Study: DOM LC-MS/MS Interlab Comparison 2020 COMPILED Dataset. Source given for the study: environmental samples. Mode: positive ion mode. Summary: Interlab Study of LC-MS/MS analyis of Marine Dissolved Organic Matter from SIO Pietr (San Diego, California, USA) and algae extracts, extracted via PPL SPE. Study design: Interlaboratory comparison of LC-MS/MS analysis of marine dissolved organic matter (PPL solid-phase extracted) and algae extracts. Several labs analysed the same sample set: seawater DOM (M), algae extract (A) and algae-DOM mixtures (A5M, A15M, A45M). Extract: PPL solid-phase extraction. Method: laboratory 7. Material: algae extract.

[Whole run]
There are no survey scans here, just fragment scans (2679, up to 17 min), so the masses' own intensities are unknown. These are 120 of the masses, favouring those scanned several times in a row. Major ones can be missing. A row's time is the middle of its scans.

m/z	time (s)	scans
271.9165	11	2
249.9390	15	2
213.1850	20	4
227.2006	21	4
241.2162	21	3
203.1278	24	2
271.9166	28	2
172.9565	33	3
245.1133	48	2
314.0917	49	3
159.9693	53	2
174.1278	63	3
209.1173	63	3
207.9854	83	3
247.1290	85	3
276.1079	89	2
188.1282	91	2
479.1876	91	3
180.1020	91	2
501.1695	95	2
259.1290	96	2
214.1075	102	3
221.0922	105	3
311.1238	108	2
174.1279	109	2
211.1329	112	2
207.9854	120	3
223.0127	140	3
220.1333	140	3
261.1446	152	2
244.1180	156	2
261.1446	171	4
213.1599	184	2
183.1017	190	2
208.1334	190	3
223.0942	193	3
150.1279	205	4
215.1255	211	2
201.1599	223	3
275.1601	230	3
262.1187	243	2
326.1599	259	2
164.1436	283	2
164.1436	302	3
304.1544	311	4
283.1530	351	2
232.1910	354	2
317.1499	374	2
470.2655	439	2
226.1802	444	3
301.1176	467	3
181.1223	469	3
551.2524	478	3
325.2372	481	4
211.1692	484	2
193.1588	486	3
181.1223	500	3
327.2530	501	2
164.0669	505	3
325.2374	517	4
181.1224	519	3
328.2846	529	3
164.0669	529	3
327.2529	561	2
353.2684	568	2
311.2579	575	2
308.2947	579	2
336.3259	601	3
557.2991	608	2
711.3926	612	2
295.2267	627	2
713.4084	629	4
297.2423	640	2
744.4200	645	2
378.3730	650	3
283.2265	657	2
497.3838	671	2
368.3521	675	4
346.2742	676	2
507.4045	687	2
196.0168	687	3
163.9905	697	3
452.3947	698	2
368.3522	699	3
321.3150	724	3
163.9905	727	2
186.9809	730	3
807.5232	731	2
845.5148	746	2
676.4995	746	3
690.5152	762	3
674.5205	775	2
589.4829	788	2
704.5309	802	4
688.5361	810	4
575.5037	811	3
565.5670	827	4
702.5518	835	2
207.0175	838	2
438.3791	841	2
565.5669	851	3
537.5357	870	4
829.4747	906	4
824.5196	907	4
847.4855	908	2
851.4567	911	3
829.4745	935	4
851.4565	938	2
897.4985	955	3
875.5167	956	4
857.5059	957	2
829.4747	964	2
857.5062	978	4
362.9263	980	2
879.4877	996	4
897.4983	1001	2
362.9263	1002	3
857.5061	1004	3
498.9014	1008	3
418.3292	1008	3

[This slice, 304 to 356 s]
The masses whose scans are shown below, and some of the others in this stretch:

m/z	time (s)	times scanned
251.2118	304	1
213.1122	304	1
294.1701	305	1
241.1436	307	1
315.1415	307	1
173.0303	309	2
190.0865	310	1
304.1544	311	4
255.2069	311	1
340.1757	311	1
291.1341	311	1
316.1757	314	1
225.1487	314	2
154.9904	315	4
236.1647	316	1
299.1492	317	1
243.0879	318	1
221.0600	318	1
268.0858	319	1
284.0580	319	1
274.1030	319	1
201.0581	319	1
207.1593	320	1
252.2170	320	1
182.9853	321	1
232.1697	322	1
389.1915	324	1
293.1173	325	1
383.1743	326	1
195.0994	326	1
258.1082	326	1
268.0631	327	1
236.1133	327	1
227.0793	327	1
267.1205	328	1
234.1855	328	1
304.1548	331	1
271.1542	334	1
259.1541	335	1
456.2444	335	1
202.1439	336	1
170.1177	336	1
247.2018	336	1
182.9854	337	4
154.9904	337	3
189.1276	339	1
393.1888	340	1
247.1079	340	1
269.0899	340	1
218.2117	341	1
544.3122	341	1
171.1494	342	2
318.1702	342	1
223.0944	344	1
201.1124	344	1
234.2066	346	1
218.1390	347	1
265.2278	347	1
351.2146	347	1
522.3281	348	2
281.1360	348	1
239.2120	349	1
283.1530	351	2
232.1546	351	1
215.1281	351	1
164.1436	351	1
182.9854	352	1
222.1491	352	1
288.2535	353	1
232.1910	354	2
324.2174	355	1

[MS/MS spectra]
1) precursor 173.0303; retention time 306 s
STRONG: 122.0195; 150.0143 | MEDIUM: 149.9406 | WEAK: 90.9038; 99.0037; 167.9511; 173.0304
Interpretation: Reads as inorganic or metal-containing ion. This scan alone may not settle the call. Estimated probability 0.78.

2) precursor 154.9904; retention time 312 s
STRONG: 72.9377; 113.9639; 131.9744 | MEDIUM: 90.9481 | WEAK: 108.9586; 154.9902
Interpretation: Reads as inorganic or metal-containing ion. Estimated probability 0.80.

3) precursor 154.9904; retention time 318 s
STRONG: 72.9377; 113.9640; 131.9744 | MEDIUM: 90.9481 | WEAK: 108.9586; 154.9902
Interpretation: Reads as inorganic or metal-containing ion. Estimated probability 0.80.

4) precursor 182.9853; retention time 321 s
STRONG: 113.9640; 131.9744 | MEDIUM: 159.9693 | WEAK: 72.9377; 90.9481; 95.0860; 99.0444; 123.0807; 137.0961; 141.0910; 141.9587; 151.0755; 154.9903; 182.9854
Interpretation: Reads as inorganic or metal-containing ion. This scan alone may not settle the call. Estimated probability 0.78.

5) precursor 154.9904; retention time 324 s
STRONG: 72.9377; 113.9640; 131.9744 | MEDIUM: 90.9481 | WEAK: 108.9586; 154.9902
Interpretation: Reads as inorganic or metal-containing ion. Estimated probability 0.80.

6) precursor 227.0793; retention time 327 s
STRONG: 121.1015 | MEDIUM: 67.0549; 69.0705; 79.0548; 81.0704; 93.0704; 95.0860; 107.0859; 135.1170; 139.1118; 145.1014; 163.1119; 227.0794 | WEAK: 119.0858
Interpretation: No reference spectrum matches. No formula scored well. Low-mass fragments fit 119.0858 C9H11+, 107.0859 C8H11+, 95.0860 C7H11+, 93.0704 C7H9+, 81.0704 C6H9+, 79.0548 C6H7+, 69.0705 C5H9+, 67.0549 C5H7+.

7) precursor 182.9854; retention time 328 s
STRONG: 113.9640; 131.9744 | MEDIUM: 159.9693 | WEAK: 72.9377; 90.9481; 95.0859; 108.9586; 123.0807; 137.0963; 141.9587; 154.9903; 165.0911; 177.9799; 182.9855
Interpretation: Reads as inorganic or metal-containing ion. This scan alone may not settle the call. Estimated probability 0.78.

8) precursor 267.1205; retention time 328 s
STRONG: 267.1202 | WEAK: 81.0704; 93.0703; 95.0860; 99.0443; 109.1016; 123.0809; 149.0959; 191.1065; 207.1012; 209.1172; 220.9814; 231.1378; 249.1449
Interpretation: Ion C12H20NaO5+, likely [M+Na]+ of C12H20O5; structure open. Estimated probability 0.76.
Peak assignments:
- m/z 267.1202 C12H20NaO5+ (precursor)
- m/z 209.1172 C12H17O3+
- m/z 207.1012 C12H15O3+
- m/z 191.1065 C12H15O2+
- m/z 149.0959 C10H13O+
- m/z 123.0809 C8H11O+
- m/z 109.1016 C8H13+
- m/z 99.0443 C5H7O2+
- m/z 95.0860 C7H11+
- m/z 93.0703 C7H9+
- m/z 81.0704 C6H9+

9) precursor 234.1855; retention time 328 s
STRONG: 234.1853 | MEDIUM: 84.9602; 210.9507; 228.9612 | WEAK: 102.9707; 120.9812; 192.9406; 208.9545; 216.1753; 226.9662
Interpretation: Tentative composition C15H24NO+. Another ion of the same compound would help confirm this.

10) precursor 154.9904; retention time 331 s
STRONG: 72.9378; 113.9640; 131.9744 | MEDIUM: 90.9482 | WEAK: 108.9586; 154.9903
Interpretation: Reads as inorganic or metal-containing ion. Estimated probability 0.80.

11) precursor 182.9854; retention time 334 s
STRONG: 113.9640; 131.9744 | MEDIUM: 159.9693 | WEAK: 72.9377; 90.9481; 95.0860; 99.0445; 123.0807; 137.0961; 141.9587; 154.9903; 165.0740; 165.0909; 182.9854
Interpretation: Reads as inorganic or metal-containing ion. This scan alone may not settle the call. Estimated probability 0.78.

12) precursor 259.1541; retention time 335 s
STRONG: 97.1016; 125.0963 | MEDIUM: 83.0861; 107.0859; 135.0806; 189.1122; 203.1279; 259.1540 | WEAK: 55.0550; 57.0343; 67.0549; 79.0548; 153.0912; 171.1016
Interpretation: Ion C13H23O5+, likely [M+H]+ of C13H22O5; structure open. Estimated probability 0.87. Class: Fatty Acyls.
Candidates for C13H22O5 [M+H]+, with the chance of each:
- COC(=O)CCCCCCCC(=O)OCC1CO1 (in silico) 0.05
- 9-[(3-methyloxiran-2-yl)methoxy]-9-oxononanoic acid, CC1OC1COC(=O)CCCCCCCC(=O)O 0.04
- 10-(oxiran-2-ylmethoxy)-10-oxodecanoic acid, O=C(O)CCCCCCCCC(=O)OCC1CO1 0.03
- something else 0.88
Peak assignments:
- m/z 259.1540 C13H23O5+ (precursor)
- m/z 203.1279 C10H19O4+ (C3H4O lost)
- m/z 189.1122 C9H17O4+ (C4H6O lost)
- m/z 171.1016 C9H15O3+ (C4H8O2 lost)
- m/z 153.0912 C9H13O2+
- m/z 135.0806 C9H11O+
- m/z 125.0963 C8H13O+
- m/z 107.0859 C8H11+
- m/z 97.1016 C7H13+
- m/z 83.0861 C6H11+
- m/z 79.0548 C6H7+
- m/z 67.0549 C5H7+
- m/z 57.0343 C3H5O+
- m/z 55.0550 C4H7+

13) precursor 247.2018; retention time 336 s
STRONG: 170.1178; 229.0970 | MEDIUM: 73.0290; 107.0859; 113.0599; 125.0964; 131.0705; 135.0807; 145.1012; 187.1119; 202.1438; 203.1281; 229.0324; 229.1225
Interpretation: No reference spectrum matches. No formula scored well. Losses from the precursor: C2H7N to 202.1438. Low-mass fragments fit 131.0705 C6H11O3+, 125.0964 C8H13O+, 73.0290 C3H5O2+.

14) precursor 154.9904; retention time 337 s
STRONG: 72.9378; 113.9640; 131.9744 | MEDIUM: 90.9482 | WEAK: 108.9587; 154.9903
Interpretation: Reads as inorganic or metal-containing ion. Estimated probability 0.80.

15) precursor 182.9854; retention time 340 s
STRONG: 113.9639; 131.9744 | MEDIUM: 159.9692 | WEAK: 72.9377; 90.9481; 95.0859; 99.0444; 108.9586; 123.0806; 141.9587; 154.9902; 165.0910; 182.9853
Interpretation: Reads as inorganic or metal-containing ion. This scan alone may not settle the call. Estimated probability 0.78.

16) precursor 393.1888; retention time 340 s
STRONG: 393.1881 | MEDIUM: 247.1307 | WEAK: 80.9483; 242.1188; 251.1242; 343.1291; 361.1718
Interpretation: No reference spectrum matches. Candidate ion formulas, none certain: C19H30NaO7+, score 0.08. Losses from the precursor: C6H10O4 to 247.1307.

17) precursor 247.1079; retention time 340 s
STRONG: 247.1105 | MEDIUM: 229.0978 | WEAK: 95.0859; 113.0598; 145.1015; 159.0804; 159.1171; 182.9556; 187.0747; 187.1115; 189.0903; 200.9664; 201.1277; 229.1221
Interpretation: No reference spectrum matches. Candidate ion formulas, none certain: C13H15N2O3+, score 0.92. If right, neutral C13H14N2O3, [M+H]+. Under C13H15N2O3+: fragments: 229.0978 C13H13N2O2+, 159.1171 C12H15+, 159.0804 C11H11O+, 145.1015 C11H13+, 113.0598 C6H9O2+, 95.0859 C7H11+. Losses from the precursor: H2O to 229.0978.

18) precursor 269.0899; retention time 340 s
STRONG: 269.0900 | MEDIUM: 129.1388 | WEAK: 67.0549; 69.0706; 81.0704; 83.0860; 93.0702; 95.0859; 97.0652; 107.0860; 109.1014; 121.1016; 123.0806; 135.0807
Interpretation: Ion C13H14N2NaO3+, likely [M+Na]+ of C13H14N2O3; structure open. Another ion of the same compound would help confirm this. Estimated probability 0.72.
Peak assignments:
- m/z 269.0900 C13H14N2NaO3+ (precursor)
- m/z 135.0807 C9H11O+
- m/z 123.0806 C8H11O+
- m/z 121.1016 C9H13+
- m/z 107.0860 C8H11+
- m/z 97.0652 C6H9O+
- m/z 95.0859 C7H11+
- m/z 93.0702 C7H9+
- m/z 83.0860 C6H11+
- m/z 81.0704 C6H9+
- m/z 69.0706 C5H9+
- m/z 67.0549 C5H7+

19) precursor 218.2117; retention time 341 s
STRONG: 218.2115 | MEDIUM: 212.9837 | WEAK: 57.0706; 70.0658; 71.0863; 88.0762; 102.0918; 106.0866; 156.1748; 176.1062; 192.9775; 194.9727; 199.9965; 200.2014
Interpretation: Ion formula C12H28NO2+; adduct and structure open.

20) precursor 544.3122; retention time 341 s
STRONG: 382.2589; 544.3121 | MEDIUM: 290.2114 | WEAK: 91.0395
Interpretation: Tentative composition C27H46NO10+. Estimated probability 0.68.
Peak assignments:
- m/z 544.3121 C27H46NO10+ (precursor)
- m/z 382.2589 C21H36NO5+
- m/z 290.2114 C18H28NO2+
- m/z 91.0395 C3H7O3+

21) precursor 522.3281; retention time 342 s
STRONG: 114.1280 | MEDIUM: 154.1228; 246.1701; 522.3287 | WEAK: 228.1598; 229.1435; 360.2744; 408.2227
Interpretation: Tentative composition C25H48NO10+. Estimated probability 0.58.
Peak assignments:
- m/z 522.3287 C25H48NO10+ (precursor)
- m/z 408.2227 C18H34NO9+
- m/z 360.2744 C19H38NO5+
- m/z 246.1701 C12H24NO4+
- m/z 229.1435 C12H21O4+
- m/z 228.1598 C12H22NO3+
- m/z 154.1228 C9H16NO+
- m/z 114.1280 C7H16N+

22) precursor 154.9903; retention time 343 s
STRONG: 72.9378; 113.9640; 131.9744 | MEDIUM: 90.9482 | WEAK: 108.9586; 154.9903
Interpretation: Reads as inorganic or metal-containing ion. Estimated probability 0.80.

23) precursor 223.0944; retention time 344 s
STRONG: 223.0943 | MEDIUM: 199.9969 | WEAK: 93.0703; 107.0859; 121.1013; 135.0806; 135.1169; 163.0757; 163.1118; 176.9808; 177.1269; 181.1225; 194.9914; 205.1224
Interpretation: Ion C10H16NaO4+, likely [M+Na]+ of C10H16O4; structure open.

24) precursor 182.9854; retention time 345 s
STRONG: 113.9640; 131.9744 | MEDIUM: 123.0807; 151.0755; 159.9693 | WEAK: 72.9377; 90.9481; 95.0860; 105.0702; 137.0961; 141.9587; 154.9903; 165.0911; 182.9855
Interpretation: Reads as iron adduct ion (FeC5H7N2O2+). This scan alone may not settle the call. Estimated probability 0.89.

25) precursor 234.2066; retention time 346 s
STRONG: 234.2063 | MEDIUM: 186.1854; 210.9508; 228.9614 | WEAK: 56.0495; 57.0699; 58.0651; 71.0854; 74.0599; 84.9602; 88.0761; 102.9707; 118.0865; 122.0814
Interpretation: Tentative composition C12H28NO3+. Another ion of the same compound would help confirm this.

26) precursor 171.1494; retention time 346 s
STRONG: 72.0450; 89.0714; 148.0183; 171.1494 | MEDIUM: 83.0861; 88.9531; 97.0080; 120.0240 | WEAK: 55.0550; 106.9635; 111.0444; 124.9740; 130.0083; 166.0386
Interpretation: Tentatively 3-Cyclohexyl-1,1-dimethylurea, CN(C)C(=O)NC1CCCCC1 (C9H18N2O, [M+H]+). Estimated probability 0.51.
Candidates for C9H18N2O [M+H]+, with the chance of each:
- 3-Cyclohexyl-1,1-dimethylurea, CN(C)C(=O)NC1CCCCC1 0.51
- something else 0.49
Peak assignments:
- m/z 171.1494 C9H19N2O+ (precursor)
- m/z 89.0714 C3H9N2O+ (C6H10 lost)
- m/z 83.0861 C6H11+ (C3H8N2O lost)
- m/z 72.0450 C3H6NO+ (C6H13N lost)
- m/z 55.0550 C4H7+

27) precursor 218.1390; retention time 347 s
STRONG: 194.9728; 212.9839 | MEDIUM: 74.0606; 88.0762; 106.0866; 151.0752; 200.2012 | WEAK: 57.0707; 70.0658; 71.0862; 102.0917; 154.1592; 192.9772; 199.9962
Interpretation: Comes out with scan 23, and the two masses fit one molecule, C10H16O4, as [M+Na]+ there and [M+NH4]+ here. So this ion is probably C10H20NO4+.

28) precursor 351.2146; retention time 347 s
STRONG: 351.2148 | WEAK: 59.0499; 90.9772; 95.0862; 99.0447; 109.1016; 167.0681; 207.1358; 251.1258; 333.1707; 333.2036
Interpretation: Tentative composition C18H32NaO5+. Estimated probability 0.67.
Peak assignments:
- m/z 351.2148 C18H32NaO5+ (precursor)
- m/z 333.2036 C18H30NaO4+ (H2O lost)
- m/z 251.1258 C12H20NaO4+
- m/z 207.1358 C11H20NaO2+
- m/z 167.0681 C7H12NaO3+
- m/z 109.1016 C8H13+
- m/z 99.0447 C5H7O2+
- m/z 95.0862 C7H11+
- m/z 59.0499 C3H7O+

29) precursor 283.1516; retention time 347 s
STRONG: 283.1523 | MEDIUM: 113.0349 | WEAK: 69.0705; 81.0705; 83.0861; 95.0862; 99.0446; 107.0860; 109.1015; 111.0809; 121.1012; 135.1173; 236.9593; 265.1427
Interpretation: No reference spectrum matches. No formula scored well. Losses from the precursor: H2O to 265.1427. Low-mass fragments fit 121.1012 C9H13+, 111.0809 C7H11O+, 109.1015 C8H13+, 107.0860 C8H11+, 99.0446 C5H7O2+, 95.0862 C7H11+, 83.0861 C6H11+, 81.0705 C6H9+, 69.0705 C5H9+.

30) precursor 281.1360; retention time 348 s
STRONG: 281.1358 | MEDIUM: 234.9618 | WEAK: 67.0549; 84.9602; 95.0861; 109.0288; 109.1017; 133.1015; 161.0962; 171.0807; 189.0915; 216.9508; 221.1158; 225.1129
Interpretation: Ion C13H22NaO5+, likely [M+Na]+ of C13H22O5; structure open. Another ion of the same compound would help confirm this. Estimated probability 0.81.
Peak assignments:
- m/z 281.1358 C13H22NaO5+ (precursor)
- m/z 225.1129 C12H17O4+
- m/z 221.1158 C11H18NaO3+ (C2H4O2 lost)
- m/z 189.0915 C12H13O2+
- m/z 171.0807 C12H11O+
- m/z 161.0962 C11H13O+
- m/z 133.1015 C10H13+
- m/z 109.1017 C8H13+
- m/z 109.0288 C6H5O2+
- m/z 95.0861 C7H11+
- m/z 67.0549 C5H7+

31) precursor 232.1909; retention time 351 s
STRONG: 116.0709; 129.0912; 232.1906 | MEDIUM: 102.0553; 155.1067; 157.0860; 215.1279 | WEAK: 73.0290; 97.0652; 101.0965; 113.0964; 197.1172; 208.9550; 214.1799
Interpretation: Tentative composition C12H26NO3+. Estimated probability 0.78.
Peak assignments:
- m/z 232.1906 C12H26NO3+ (precursor)
- m/z 214.1799 C12H24NO2+ (H2O lost)
- m/z 155.1067 C9H15O2+
- m/z 129.0912 C7H13O2+
- m/z 116.0709 C5H10NO2+
- m/z 113.0964 C7H13O+
- m/z 102.0553 C4H8NO2+
- m/z 101.0965 C6H13O+
- m/z 97.0652 C6H9O+
- m/z 73.0290 C3H5O2+

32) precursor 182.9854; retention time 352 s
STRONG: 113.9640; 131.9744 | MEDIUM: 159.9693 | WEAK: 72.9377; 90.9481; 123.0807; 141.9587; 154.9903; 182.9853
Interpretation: Reads as iron adduct ion (FeC5H7N2O2+). This scan alone may not settle the call. Estimated probability 0.89.

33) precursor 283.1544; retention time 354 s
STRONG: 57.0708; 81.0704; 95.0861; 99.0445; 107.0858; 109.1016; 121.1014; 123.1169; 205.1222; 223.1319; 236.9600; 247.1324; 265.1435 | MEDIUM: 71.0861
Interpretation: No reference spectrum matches. No formula scored well. Losses from the precursor: H2O to 265.1435, C6H10O5 to 121.1014. Low-mass fragments fit 123.1169 C9H15+, 121.1014 C9H13+, 109.1016 C8H13+, 107.0858 C8H11+, 99.0445 C5H7O2+, 95.0861 C7H11+, 81.0704 C6H9+, 71.0861 C5H11+.

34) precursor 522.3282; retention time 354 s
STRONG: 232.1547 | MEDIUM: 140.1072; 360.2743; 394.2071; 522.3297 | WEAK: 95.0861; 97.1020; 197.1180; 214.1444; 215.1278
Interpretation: Ion C25H48NO10+, likely [M+H]+ of C25H47NO10; structure open. Estimated probability 0.85. Class: Fatty Acyls.
Peak assignments:
- m/z 522.3297 C25H48NO10+ (precursor)
- m/z 394.2071 C17H32NO9+
- m/z 360.2743 C19H38NO5+
- m/z 232.1547 C11H22NO4+
- m/z 215.1278 C11H19O4+
- m/z 214.1444 C11H20NO3+
- m/z 197.1180 C11H17O3+
- m/z 140.1072 C8H14NO+
- m/z 97.1020 C7H13+
- m/z 95.0861 C7H11+

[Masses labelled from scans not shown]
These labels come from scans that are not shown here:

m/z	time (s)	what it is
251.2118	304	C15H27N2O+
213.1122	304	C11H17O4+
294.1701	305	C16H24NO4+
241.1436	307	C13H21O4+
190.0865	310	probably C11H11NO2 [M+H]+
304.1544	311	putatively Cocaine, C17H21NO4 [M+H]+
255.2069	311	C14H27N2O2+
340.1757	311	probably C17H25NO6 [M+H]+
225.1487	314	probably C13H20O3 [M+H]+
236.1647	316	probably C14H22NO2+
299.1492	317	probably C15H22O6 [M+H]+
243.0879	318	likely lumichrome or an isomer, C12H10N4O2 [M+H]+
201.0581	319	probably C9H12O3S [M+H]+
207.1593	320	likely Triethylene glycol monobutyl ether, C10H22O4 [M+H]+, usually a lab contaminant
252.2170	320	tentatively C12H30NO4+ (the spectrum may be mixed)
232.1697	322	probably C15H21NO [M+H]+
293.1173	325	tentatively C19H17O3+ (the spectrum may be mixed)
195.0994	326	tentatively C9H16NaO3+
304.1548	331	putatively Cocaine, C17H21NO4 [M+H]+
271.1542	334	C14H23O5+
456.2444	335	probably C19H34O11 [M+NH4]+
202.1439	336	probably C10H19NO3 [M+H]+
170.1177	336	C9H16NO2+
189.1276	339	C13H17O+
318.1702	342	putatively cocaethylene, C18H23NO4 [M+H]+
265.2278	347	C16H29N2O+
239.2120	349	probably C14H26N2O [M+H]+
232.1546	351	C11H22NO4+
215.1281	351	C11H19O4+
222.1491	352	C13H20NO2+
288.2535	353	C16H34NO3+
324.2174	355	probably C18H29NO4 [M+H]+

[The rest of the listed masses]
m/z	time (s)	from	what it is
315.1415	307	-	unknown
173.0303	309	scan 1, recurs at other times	probably an inorganic or metal-containing ion (perhaps background, or a peak's tail)
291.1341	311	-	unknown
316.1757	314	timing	probably [M+NH4]+ of the molecule that gives 299.1492 (C15H22O6)
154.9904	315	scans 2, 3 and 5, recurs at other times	probably an inorganic or metal-containing ion (perhaps background, or a peak's tail)
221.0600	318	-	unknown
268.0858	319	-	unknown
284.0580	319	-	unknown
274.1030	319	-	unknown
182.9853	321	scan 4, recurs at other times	probably an inorganic or metal-containing ion (perhaps background, or a peak's tail)
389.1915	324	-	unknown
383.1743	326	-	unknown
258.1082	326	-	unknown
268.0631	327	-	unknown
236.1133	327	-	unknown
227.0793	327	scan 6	unknown
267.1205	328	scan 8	probably C12H20O5 [M+Na]+
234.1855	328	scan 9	tentatively C15H24NO+
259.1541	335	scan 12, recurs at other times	probably C13H22O5 [M+H]+ (perhaps background, or a peak's tail)
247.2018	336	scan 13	unknown
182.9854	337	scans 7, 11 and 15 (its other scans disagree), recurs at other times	probably an inorganic or metal-containing ion (perhaps background, or a peak's tail)
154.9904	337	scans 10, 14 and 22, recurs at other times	probably an inorganic or metal-containing ion (perhaps background, or a peak's tail)
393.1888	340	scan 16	unknown
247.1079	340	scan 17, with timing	probably [M+H]+ of the molecule that gives 269.0899 (C13H14N2O3)
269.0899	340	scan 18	probably C13H14N2O3 [M+Na]+
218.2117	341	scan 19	probably C12H28NO2+
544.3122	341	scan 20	tentatively C27H46NO10+
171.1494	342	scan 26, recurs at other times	tentatively 3-Cyclohexyl-1,1-dimethylurea, C9H18N2O [M+H]+ (perhaps background, or a peak's tail)
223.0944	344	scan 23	probably C10H16O4 [M+Na]+
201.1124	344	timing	probably [M+H]+ of the molecule that gives 223.0944 (C10H16O4)
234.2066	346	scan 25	tentatively C12H28NO3+
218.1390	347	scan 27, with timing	probably [M+NH4]+ of the molecule that gives 223.0944 (C10H16O4)
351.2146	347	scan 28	tentatively C18H32NaO5+
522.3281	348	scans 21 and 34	probably C25H47NO10 [M+H]+
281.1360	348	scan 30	probably C13H22O5 [M+Na]+
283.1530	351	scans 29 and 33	unknown
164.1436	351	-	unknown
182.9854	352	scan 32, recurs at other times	probably an iron adduct ion (perhaps background, or a peak's tail)
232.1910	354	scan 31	tentatively C12H26NO3+

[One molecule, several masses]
- At 317 s, 2 masses probably come from one molecule, C15H22O6: 299.1492 [M+H]+ and 316.1757 [M+NH4]+.
- At 340 s, 2 masses probably come from one molecule, C13H14N2O3: 269.0899 [M+Na]+ and 247.1079 [M+H]+.
- At 344 s, 3 masses probably come from one molecule, C10H16O4: 223.0944 [M+Na]+, 201.1124 [M+H]+ and 218.1390 [M+NH4]+.